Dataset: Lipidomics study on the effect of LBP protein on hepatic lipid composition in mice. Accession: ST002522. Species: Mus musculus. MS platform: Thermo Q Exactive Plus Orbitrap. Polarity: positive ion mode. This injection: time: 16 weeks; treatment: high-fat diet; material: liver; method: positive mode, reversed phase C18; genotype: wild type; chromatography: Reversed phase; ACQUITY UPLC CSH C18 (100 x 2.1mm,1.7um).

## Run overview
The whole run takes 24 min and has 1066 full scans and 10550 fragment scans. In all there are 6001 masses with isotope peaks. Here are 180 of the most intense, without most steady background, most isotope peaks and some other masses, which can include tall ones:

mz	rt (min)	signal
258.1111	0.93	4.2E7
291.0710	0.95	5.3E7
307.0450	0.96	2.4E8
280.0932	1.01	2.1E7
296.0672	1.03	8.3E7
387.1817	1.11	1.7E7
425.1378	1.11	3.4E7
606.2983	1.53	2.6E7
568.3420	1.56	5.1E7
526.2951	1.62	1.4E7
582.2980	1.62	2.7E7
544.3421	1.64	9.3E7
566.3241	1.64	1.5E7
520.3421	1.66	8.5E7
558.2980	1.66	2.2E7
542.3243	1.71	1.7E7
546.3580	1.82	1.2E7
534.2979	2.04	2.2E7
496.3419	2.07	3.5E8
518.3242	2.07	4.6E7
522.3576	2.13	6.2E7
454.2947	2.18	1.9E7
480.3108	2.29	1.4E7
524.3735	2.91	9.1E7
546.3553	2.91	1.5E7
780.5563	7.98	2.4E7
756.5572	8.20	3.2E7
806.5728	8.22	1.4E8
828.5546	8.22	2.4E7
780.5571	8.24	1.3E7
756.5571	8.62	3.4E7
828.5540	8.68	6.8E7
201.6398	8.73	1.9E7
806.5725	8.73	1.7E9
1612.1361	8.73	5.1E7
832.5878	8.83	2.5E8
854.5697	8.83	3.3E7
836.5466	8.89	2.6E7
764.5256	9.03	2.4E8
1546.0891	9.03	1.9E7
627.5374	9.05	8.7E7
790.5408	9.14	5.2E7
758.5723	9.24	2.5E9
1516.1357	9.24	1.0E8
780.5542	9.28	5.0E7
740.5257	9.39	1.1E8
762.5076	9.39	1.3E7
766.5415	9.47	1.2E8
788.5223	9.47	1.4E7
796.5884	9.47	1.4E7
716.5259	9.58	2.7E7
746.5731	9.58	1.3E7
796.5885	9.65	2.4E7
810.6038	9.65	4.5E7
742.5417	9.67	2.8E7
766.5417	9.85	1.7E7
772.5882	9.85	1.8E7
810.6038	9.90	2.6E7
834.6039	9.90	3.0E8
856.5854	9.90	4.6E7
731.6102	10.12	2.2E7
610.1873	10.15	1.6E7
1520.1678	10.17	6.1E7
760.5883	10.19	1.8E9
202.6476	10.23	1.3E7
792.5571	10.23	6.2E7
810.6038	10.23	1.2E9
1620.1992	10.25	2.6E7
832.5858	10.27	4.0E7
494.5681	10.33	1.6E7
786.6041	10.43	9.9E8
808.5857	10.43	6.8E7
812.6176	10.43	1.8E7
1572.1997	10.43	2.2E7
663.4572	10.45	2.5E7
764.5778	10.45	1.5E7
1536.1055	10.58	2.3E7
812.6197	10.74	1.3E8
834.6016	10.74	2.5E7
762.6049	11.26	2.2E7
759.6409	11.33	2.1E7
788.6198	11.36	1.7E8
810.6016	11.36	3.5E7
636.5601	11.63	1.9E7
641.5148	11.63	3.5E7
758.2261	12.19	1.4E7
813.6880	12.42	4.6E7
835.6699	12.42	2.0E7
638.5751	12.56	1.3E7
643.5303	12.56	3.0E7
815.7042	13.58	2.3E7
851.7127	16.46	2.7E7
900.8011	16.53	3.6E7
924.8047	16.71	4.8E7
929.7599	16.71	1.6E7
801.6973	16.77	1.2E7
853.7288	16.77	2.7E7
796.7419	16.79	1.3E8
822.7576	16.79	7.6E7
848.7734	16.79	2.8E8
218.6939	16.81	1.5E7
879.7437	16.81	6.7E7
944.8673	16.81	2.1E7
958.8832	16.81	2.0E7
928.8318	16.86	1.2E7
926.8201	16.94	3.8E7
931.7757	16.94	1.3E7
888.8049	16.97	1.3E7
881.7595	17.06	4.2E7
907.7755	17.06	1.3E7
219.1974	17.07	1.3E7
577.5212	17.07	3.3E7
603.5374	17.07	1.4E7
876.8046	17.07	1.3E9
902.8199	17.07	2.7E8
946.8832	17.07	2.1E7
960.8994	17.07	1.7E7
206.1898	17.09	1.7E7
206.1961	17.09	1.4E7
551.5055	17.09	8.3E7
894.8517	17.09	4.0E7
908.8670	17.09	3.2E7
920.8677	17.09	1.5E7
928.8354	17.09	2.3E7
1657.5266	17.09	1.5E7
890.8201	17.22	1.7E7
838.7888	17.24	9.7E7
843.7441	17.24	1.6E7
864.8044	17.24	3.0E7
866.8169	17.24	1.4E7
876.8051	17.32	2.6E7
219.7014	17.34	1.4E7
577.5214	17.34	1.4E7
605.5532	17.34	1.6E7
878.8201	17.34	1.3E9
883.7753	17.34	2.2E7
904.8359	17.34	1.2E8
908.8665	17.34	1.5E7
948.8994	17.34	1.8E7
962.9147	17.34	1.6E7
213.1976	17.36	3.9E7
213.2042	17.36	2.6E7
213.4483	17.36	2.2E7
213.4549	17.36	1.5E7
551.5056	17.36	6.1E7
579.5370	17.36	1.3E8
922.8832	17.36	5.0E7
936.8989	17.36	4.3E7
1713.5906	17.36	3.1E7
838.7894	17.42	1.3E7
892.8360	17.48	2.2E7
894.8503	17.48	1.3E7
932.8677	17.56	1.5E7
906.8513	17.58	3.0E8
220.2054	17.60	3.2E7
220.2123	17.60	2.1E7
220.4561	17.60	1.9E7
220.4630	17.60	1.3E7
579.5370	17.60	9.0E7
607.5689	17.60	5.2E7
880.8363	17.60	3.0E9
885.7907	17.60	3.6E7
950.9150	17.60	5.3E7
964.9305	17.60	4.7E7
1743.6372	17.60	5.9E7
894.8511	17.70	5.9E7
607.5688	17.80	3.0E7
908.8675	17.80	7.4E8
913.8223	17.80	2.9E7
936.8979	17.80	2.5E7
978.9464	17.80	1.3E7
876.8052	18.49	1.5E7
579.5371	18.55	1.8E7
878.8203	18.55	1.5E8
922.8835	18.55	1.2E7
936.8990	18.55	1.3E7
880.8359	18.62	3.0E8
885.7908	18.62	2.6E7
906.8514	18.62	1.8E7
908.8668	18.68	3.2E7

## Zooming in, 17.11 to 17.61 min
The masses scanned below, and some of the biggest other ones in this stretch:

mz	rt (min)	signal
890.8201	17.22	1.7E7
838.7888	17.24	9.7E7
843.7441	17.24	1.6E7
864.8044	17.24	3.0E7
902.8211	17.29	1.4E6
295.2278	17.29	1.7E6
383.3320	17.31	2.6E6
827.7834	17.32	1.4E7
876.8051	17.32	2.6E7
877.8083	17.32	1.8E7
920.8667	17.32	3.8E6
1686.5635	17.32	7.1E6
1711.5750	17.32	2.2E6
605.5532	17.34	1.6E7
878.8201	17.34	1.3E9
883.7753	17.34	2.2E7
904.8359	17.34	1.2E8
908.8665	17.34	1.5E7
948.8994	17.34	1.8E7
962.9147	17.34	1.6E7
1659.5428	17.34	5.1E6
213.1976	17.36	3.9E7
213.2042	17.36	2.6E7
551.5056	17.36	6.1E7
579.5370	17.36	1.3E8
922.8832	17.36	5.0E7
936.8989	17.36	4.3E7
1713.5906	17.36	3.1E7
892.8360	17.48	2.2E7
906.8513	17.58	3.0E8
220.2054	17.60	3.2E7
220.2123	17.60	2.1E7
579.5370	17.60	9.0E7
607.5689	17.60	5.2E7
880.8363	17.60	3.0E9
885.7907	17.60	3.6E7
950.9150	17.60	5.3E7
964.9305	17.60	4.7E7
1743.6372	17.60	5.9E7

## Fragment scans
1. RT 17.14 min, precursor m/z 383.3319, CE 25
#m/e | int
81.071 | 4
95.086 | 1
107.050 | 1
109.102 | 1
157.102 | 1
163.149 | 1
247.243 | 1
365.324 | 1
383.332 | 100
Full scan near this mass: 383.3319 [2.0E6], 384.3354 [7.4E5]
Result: Composition C27H43O+; not identified further. Likely class: Steroids and steroid derivatives.
Assigned peaks:
81.071 = C6H9+
95.086 = C7H11+
107.050 = C7H7O+
109.102 = C8H13+
157.102 = C12H13+
163.149 = C12H19+
365.324 = C27H41+ loss of H2O
383.332 = C27H43O+ precursor

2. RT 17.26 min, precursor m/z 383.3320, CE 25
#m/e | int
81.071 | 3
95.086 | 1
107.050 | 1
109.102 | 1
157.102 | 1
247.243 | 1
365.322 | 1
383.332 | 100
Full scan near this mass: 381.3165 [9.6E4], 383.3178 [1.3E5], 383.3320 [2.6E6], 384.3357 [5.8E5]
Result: Composition C27H43O+; not identified further. Likely class: Steroids and steroid derivatives.
Assigned peaks:
81.071 = C6H9+
95.086 = C7H11+
107.050 = C7H7O+
109.102 = C8H13+
157.102 = C12H13+
247.243 = C18H31+
365.322 = C27H41+ loss of H2O
383.332 = C27H43O+ precursor

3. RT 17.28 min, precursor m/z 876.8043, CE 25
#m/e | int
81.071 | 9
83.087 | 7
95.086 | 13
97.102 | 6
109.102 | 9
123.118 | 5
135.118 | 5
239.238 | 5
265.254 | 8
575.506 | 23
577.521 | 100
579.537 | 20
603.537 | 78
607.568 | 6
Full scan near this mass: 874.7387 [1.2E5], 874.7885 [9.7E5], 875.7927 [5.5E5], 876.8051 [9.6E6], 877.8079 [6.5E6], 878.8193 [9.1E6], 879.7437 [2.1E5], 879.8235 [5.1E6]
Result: Lipid: TG 52:2 (C55H102O6, [M+NH4]+).
Assigned peaks:
81.071 = C6H9+
83.087 = C6H11+
95.086 = C7H11+
97.102 = C7H13+
109.102 = C8H13+
123.118 = C9H15+
135.118 = C10H15+
239.238 = C16H31O+
265.254 = C18H33O+
575.506 = C37H67O4+
577.521 = C37H69O4+
579.537 = C37H71O4+
603.537 = C39H71O4+

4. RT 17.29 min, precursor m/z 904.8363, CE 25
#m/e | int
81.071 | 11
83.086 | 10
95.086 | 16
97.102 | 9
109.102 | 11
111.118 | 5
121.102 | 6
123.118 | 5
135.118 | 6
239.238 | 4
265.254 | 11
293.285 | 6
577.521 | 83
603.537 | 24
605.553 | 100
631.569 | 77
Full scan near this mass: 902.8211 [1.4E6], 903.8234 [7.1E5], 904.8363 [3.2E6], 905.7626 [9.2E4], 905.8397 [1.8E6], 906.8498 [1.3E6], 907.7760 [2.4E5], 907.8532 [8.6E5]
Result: Level 3: TG 54:2 | C57H106O6 | [M+NH4]+.
Assigned peaks:
81.071 = C6H9+
83.086 = C6H11+
95.086 = C7H11+
97.102 = C7H13+
109.102 = C8H13+
111.118 = C8H15+
121.102 = C9H13+
123.118 = C9H15+
135.118 = C10H15+
239.238 = C16H31O+
265.254 = C18H33O+
603.537 = C39H71O4+
605.553 = C39H73O4+
631.569 = C41H75O4+

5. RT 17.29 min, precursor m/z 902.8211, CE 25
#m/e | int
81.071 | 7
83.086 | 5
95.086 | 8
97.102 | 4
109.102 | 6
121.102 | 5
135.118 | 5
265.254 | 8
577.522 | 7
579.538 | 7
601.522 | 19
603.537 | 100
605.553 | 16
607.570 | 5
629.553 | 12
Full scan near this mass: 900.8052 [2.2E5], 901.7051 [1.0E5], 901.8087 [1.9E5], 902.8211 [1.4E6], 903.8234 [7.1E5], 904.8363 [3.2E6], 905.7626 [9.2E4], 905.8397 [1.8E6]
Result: Ion C57H108NO6+, likely [M+NH4]+ of C57H104O6; structure open. Likely class: Glycerolipids.
Assigned peaks:
81.071 = C6H9+
83.086 = C6H11+
95.086 = C7H11+
97.102 = C7H13+
109.102 = C8H13+
121.102 = C9H13+
135.118 = C10H15+
265.254 = C18H33O+
577.522 = C37H69O4+
579.538 = C37H71O4+
601.522 = C39H69O4+
603.537 = C39H71O4+
605.553 = C39H73O4+
607.570 = C39H75O4+
629.553 = C41H73O4+

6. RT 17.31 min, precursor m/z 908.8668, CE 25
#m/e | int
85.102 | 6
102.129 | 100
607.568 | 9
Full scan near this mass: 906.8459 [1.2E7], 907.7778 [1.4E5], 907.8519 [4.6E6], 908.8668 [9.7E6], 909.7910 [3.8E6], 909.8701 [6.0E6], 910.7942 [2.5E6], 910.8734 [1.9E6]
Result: Ion formula probably C57H114NO6+. Likely class: Glycerolipids.
Assigned peaks:
85.102 = C6H13+

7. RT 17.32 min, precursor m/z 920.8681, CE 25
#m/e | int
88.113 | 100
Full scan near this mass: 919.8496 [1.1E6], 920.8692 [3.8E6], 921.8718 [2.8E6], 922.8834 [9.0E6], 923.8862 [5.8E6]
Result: Ion formula probably C58H114NO6+.

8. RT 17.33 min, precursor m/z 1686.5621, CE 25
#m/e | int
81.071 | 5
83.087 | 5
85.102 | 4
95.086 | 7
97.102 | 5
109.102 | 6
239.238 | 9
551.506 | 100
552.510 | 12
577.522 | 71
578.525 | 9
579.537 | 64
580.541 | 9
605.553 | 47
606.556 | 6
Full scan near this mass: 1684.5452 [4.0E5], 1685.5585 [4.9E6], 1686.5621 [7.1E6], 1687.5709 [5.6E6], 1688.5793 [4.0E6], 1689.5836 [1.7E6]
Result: Composition C110H205O10+; not identified further. This ion alone may not settle the call. Much of the strong signal is not assigned to this ion.

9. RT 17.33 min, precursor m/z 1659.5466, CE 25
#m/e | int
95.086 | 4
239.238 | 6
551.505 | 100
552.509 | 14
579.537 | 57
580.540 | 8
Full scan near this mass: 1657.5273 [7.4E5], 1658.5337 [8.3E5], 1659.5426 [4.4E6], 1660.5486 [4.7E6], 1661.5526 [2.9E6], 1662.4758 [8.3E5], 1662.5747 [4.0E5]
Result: Composition C104H204NO12+; not identified further. This ion alone may not settle the call. Much of the strong signal is not assigned to this ion.

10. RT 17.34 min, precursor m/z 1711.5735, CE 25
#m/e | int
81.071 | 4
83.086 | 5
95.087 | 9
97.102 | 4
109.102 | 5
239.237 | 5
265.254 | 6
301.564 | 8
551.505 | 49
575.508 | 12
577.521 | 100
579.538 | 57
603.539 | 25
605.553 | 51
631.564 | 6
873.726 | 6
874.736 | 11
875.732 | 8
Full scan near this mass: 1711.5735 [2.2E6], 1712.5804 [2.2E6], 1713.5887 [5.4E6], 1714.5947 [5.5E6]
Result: Ion formula probably C108H208NO12+. This ion alone may not settle the call. Much of the strong signal is not assigned to this ion.

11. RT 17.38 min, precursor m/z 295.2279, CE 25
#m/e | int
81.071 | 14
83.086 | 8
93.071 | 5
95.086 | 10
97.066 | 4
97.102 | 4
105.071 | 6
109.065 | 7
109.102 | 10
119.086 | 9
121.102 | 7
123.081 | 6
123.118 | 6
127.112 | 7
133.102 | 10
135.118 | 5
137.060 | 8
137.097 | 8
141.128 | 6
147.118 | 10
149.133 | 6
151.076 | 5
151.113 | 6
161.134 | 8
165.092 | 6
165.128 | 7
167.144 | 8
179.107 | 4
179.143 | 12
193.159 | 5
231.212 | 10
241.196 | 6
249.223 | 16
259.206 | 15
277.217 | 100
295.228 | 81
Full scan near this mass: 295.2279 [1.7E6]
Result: Ion C18H31O3+, likely [M+H]+ of C18H30O3; structure open.

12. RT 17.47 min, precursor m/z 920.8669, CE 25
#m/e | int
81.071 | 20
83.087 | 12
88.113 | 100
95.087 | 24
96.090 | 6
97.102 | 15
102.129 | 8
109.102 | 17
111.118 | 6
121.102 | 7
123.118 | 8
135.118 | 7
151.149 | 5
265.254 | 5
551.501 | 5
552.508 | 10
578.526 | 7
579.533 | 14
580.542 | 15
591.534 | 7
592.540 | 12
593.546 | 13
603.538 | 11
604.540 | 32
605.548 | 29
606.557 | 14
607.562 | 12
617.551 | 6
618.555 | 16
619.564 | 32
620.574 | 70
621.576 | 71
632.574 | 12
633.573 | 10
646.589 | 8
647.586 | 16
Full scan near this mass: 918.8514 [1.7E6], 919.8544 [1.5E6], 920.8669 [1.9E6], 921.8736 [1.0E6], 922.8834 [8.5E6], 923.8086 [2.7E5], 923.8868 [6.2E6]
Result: Ion formula probably C58H114NO6+.

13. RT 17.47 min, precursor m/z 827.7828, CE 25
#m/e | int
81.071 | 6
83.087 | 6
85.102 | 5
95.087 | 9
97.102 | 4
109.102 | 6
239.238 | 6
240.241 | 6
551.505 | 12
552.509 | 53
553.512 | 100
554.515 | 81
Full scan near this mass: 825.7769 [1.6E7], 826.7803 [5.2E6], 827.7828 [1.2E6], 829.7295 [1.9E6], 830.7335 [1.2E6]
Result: Fragments with one fitting formula: 109.102 C8H13+, 95.087 C7H11+, 83.087 C6H11+, 81.071 C6H9+. No confident formula. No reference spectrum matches.

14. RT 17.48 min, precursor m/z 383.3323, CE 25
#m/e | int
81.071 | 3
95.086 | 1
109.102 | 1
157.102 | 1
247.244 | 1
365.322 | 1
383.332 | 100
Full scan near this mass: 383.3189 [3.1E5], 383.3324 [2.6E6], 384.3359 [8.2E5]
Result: Tentatively 3,5-cholestadien-7-one, CC(C)CCCC(C)C1CCC2C3C(=O)C=C4C=CCCC4(C)C3CCC12C (C27H42O, [M+H]+). Likely class: Steroids and steroid derivatives.
Assigned peaks:
81.071 = C6H9+
95.086 = C7H11+
109.102 = C8H13+
157.102 = C12H13+
247.244 = C18H31+
365.322 = C27H41+ loss of H2O
383.332 = C27H43O+ precursor
Structure candidates, most likely first:
3,5-cholestadien-7-one, CC(C)CCCC(C)C1CCC2C3C(=O)C=C4C=CCCC4(C)C3CCC12C as [M+H]+: 0.51
CC(C)CCCC(C)C1CCC2C3=CC=C4CC(=O)CCC4(C)C3CCC21C as [M+H]+: 0.13
7-Oxocholesterol, CC(C)CCCC(C)C1CCC2C3C(=O)C=C4CC(O)CCC4(C)C3CCC12C as [M+H-H2O]+: 0.04
CC(C)CCCC(C)C1CCC2C3C(C=O)=C4C=CCCC4(C)C3CCC12C as [M+H]+: 0.04
other: 0.28

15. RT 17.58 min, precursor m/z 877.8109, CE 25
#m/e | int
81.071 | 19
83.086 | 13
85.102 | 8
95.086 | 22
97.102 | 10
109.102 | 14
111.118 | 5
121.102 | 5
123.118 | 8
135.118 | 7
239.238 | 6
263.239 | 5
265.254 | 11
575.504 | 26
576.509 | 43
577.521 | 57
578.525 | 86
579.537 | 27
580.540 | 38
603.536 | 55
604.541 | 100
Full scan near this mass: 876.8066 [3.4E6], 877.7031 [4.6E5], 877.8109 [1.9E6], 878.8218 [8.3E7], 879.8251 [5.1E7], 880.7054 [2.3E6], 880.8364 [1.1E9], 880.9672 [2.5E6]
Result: Ion formula probably C55H106NO6+. The selected precursor is its M+1 isotope peak.

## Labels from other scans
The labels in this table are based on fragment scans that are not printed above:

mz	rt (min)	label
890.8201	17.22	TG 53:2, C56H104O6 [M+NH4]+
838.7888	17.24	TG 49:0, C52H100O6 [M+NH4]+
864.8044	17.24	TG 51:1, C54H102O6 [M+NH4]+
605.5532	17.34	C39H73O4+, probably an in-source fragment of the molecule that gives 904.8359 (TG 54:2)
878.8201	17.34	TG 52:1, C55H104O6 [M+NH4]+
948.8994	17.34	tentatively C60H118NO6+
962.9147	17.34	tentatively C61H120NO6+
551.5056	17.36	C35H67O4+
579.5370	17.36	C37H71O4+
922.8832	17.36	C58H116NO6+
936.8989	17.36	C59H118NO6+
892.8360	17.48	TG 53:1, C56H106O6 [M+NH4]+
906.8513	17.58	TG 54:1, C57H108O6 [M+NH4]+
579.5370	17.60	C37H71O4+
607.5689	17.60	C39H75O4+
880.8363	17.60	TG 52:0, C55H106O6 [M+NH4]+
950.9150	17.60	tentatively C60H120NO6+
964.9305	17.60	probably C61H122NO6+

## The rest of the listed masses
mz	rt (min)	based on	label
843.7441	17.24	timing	probably [M+Na]+ of the molecule that gives 838.7888 (TG 49:0)
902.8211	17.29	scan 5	probably C57H104O6 [M+NH4]+
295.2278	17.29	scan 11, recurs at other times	probably C18H30O3 [M+H]+ (perhaps background, or a peak's tail)
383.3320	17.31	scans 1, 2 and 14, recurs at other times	tentatively 3,5-cholestadien-7-one, C27H42O [M+H]+ (perhaps background, or a peak's tail)
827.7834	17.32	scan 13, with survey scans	probably an isotope peak of 824.7739
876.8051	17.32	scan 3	TG 52:2, C55H102O6 [M+NH4]+
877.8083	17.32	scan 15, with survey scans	probably an isotope peak of 876.8051
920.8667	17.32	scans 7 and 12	tentatively C58H114NO6+
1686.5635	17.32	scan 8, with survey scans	probably an isotope peak of 1685.5615, and not the ion that its scan alone suggests
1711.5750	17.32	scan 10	tentatively C108H208NO12+ (the spectrum may be mixed)
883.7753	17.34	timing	probably [M+Na]+ of the molecule that gives 878.8201 (TG 52:1)
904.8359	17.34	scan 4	TG 54:2, C57H106O6 [M+NH4]+
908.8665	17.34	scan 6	tentatively C57H114NO6+
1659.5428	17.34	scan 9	probably C104H204NO12+ (the spectrum may be mixed)
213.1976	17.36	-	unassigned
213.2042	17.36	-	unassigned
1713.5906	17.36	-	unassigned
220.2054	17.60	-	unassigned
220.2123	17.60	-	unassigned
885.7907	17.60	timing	probably [M+Na]+ of the molecule that gives 880.8363 (TG 52:0)
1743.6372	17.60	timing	probably [2M+NH4]+ of the molecule that gives 880.8363 (TG 52:0)

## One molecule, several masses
- At 17.24 min, 2 masses probably come from one molecule, TG 49:0 (C52H100O6): 838.7888 [M+NH4]+ and 843.7441 [M+Na]+.
- At 17.34 min, 2 masses probably come from one molecule, TG 54:2 (C57H106O6): 904.8359 [M+NH4]+ and 605.5532 fragment.
- At 17.34 min, 2 masses probably come from one molecule, TG 52:1 (C55H104O6): 878.8201 [M+NH4]+ and 883.7753 [M+Na]+.
- At 17.60 min, 3 masses probably come from one molecule, TG 52:0 (C55H106O6): 880.8363 [M+NH4]+, 885.7907 [M+Na]+ and 1743.6372 [2M+NH4]+.